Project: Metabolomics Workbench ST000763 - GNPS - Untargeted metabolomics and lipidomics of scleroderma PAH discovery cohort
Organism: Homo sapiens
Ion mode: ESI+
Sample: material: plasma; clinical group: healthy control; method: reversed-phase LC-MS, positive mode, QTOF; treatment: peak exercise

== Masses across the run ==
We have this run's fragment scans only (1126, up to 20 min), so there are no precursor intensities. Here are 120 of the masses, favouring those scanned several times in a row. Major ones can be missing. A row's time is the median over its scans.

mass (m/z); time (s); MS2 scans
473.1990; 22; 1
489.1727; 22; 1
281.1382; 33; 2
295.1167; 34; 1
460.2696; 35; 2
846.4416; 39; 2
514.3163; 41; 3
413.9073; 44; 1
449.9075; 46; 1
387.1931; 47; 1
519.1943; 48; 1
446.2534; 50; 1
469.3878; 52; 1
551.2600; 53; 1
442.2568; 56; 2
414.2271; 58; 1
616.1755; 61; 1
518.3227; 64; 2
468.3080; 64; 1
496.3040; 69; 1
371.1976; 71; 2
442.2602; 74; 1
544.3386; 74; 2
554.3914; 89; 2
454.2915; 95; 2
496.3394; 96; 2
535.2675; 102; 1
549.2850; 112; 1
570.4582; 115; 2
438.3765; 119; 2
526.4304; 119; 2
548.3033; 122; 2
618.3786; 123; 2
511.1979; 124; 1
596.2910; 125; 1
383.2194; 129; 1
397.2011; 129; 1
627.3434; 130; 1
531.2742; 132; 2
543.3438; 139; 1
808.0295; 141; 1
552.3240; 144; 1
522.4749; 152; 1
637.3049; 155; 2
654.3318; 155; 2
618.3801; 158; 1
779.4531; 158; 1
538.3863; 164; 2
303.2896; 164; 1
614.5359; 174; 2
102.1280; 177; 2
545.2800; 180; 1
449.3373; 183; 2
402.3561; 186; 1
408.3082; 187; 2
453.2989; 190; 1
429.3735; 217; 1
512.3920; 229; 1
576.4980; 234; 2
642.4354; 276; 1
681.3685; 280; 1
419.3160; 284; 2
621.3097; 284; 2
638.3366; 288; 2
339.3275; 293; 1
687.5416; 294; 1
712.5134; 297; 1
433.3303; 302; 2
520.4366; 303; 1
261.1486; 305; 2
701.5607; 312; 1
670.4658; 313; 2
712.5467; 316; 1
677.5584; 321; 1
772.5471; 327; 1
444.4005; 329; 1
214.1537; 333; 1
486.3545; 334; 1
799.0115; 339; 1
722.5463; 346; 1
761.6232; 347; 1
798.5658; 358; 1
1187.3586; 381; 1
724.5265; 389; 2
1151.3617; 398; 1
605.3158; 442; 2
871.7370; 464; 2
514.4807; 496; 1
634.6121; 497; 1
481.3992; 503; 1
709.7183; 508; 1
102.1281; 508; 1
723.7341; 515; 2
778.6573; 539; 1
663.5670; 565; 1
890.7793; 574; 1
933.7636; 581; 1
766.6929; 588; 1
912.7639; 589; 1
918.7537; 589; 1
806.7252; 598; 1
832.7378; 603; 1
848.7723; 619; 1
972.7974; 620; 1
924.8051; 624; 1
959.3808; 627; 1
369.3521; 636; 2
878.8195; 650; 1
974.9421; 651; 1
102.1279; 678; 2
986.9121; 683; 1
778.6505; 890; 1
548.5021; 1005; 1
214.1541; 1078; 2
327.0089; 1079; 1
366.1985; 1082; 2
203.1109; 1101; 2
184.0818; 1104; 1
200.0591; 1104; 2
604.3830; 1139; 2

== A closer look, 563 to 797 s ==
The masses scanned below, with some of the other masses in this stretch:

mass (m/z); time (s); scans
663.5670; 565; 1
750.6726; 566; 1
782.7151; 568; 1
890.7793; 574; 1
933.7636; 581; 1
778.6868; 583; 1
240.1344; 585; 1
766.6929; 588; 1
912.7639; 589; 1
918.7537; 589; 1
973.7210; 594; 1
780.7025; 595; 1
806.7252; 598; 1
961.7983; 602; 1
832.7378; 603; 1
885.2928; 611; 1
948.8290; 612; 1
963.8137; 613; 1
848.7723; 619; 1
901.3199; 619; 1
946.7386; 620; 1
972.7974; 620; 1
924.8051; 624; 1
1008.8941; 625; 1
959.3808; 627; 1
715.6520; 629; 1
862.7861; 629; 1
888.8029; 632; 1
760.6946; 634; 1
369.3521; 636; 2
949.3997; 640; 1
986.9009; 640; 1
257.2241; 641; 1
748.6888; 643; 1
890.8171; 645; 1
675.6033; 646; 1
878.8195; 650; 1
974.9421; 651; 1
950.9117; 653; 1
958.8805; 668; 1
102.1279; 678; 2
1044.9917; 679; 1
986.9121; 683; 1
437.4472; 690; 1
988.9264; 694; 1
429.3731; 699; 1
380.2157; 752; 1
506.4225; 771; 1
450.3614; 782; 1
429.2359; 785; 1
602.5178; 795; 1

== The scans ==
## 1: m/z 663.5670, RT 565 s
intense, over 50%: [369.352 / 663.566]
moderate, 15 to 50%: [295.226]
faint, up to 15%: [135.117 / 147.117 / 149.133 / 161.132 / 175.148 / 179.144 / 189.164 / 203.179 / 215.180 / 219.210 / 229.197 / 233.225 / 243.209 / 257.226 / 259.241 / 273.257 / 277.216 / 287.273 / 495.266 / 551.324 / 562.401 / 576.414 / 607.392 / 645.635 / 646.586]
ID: Likely formula C45H74O3 ([M+H]+, ion C45H75O3+).
Assigned peaks: 277.216 C18H29O2+ | 295.226 C18H31O3+ | 369.352 C27H45+ | 663.566 precursor
Possible structures for C45H74O3 [M+H]+ (probability): CCCCCc1oc(CCCCCCC(=O)OC2CCC3(C)C(=CCC4C3CCC3(C)C(C(C)CCCC(C)C)CCC43)C2)c(C)c1C, p=14% | something else, p=86%

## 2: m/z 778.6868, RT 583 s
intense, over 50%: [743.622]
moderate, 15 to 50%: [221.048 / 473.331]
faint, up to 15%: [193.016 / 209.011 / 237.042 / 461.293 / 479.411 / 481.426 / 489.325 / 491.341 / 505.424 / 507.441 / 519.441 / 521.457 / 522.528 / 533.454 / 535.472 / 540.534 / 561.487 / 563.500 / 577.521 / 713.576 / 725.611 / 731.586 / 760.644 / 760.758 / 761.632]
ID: The ion is C48H92NO6+.

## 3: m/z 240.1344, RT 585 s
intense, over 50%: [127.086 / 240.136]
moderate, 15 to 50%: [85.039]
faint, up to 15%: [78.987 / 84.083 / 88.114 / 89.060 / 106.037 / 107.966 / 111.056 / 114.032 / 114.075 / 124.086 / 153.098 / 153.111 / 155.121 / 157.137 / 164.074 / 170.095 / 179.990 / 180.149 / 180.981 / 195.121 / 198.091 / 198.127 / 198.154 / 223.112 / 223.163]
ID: Ion formula probably C11H18N3O3+.
Assigned peaks: 85.039 C3H5N2O+ | 111.056 C5H7N2O+ | 124.086 C6H10N3+ | 127.086 C6H11N2O+ | 240.136 precursor

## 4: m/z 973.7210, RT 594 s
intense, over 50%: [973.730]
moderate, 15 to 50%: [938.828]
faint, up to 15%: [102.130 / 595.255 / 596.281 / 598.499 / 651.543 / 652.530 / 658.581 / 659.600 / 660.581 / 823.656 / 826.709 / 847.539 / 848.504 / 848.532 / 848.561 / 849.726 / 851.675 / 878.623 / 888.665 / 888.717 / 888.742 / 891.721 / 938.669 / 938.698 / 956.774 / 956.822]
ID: The ion is C63H98NaO6+. Another ion of the same compound would help confirm this.

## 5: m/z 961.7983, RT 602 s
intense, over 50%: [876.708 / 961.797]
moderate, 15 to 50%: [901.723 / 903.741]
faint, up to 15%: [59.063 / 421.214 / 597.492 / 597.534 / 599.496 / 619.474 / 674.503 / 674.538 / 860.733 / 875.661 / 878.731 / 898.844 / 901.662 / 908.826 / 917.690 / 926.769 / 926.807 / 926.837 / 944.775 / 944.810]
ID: Ion formula probably C61H105N2O6+. Another ion of the same compound would help confirm this.
Assigned peaks: 876.708 C56H94NO6+ | 901.723 C59H97O6+ | 903.741 C59H99O6+ | 961.797 precursor

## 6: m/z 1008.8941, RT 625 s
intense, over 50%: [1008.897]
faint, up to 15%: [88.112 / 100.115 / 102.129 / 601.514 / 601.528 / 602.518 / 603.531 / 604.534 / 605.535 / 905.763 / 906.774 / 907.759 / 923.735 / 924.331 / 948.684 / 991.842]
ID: Small ions: 102.129 C6H16N+, 88.112 C5H14N+.

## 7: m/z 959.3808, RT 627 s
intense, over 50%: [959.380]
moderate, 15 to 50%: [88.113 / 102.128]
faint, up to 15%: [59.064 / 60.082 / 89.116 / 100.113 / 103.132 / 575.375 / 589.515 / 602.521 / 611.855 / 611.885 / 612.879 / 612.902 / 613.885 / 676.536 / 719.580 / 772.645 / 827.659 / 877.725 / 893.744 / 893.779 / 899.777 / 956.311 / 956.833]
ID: Small ions: 102.128 C6H16N+, 88.113 C5H14N+.

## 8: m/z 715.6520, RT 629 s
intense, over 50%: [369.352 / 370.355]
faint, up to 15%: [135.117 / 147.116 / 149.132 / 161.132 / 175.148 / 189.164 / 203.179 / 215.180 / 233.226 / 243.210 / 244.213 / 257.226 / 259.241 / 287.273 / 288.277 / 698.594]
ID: Ranked ion formulas (unconfirmed): C42H87N2O6+, score 0.18.

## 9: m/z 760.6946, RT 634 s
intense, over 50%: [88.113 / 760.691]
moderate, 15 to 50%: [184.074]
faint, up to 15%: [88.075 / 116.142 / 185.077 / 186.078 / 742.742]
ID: Small ions: 88.113 C5H14N+, 88.075 C4H10NO+.

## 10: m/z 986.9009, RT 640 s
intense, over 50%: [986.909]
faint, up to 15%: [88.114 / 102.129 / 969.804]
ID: Ion formula probably C63H118NO6+. The selected precursor is its M+2 isotope peak.

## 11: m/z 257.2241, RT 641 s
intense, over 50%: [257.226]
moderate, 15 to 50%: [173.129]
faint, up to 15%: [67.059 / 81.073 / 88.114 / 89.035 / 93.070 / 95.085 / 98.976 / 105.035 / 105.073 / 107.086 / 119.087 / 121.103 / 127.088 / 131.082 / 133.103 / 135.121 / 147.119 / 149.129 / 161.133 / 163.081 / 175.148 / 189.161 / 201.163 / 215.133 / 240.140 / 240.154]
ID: Losses from the precursor: C5H8 to 189.161. Small ions: 107.086 C8H11+, 95.085 C7H11+, 93.070 C7H9+. Ranked ion formulas (unconfirmed): C14H29N2O2+, score 0.09.

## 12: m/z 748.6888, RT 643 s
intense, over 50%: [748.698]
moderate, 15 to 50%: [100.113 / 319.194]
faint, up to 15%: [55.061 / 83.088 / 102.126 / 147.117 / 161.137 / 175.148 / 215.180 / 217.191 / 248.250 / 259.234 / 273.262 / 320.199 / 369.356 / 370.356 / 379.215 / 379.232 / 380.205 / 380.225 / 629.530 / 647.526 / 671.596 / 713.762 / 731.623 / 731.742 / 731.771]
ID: Ion formula probably C51H90NO2+.

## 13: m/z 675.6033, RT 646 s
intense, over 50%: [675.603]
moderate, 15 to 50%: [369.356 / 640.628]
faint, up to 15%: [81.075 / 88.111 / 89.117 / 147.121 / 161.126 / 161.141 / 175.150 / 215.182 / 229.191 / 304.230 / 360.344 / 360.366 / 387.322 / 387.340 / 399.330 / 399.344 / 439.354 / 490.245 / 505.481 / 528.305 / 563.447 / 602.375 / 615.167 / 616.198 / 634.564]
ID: Ion formula probably C47H79O2+. This scan alone may not settle the call.

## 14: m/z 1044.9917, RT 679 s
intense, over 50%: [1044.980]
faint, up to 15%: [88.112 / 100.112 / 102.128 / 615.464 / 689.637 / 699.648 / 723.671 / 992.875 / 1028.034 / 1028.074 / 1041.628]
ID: Small ions: 102.128 C6H16N+, 100.112 C6H14N+, 88.112 C5H14N+.

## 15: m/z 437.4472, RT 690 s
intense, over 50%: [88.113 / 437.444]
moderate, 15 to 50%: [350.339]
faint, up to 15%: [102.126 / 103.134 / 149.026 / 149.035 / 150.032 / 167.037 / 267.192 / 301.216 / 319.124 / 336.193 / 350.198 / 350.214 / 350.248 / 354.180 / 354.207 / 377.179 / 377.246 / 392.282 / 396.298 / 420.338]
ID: Small ions: 88.113 C5H14N+. Ranked ion formulas (unconfirmed): C28H57N2O+, score 0.21.

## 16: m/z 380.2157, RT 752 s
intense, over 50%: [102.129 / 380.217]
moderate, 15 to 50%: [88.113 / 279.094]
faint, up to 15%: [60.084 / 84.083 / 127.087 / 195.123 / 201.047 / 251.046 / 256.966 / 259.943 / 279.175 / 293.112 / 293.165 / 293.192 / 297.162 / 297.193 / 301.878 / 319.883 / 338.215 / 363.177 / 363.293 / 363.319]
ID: Small ions: 102.129 C6H16N+, 88.113 C5H14N+.

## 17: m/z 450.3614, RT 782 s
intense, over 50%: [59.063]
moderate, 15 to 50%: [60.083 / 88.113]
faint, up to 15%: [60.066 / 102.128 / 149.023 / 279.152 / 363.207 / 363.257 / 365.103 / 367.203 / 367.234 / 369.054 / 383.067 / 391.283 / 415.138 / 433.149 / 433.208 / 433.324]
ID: Small ions: 102.128 C6H16N+, 88.113 C5H14N+.

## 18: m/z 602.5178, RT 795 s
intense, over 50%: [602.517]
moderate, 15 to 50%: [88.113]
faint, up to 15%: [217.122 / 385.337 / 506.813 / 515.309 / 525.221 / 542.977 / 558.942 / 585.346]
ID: Small ions: 88.113 C5H14N+. Ranked ion formulas (unconfirmed): C38H68NO4+, score 0.16.

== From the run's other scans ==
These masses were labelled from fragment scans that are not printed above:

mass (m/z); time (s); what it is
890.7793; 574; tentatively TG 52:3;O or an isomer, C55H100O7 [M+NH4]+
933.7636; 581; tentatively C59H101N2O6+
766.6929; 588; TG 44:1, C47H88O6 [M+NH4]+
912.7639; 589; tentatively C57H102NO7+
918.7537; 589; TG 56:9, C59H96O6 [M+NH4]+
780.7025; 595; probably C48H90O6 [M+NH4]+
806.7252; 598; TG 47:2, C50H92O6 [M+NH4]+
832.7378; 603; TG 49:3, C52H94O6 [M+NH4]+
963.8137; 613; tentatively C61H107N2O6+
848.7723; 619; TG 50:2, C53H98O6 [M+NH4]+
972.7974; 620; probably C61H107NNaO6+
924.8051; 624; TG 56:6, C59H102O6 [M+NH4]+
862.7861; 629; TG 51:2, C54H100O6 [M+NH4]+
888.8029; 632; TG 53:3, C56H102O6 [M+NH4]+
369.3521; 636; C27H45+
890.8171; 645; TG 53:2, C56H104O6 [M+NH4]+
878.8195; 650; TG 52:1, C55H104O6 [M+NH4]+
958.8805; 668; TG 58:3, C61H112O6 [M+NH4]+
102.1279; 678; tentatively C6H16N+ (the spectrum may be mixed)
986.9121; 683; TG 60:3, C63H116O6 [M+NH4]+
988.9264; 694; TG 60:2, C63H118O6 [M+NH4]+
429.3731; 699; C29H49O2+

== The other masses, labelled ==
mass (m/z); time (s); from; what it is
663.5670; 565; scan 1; probably C45H74O3 [M+H]+
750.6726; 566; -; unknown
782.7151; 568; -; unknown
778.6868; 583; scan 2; probably C48H92NO6+
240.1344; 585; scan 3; tentatively C11H18N3O3+
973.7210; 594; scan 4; probably C63H98NaO6+
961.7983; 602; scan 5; tentatively C61H105N2O6+
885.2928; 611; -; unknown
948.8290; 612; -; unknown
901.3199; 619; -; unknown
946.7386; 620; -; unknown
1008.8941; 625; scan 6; unknown
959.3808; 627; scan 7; unknown
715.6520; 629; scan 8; unknown
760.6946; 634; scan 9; unknown
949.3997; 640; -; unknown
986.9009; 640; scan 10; perhaps an isotope peak of C63H118NO6+
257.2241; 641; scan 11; unknown
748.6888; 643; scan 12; tentatively C51H90NO2+
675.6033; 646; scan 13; tentatively C47H79O2+
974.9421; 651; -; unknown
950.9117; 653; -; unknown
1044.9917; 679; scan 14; unknown
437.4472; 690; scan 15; unknown
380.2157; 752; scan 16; unknown
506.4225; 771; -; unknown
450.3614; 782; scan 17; unknown
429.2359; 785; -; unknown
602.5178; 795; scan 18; unknown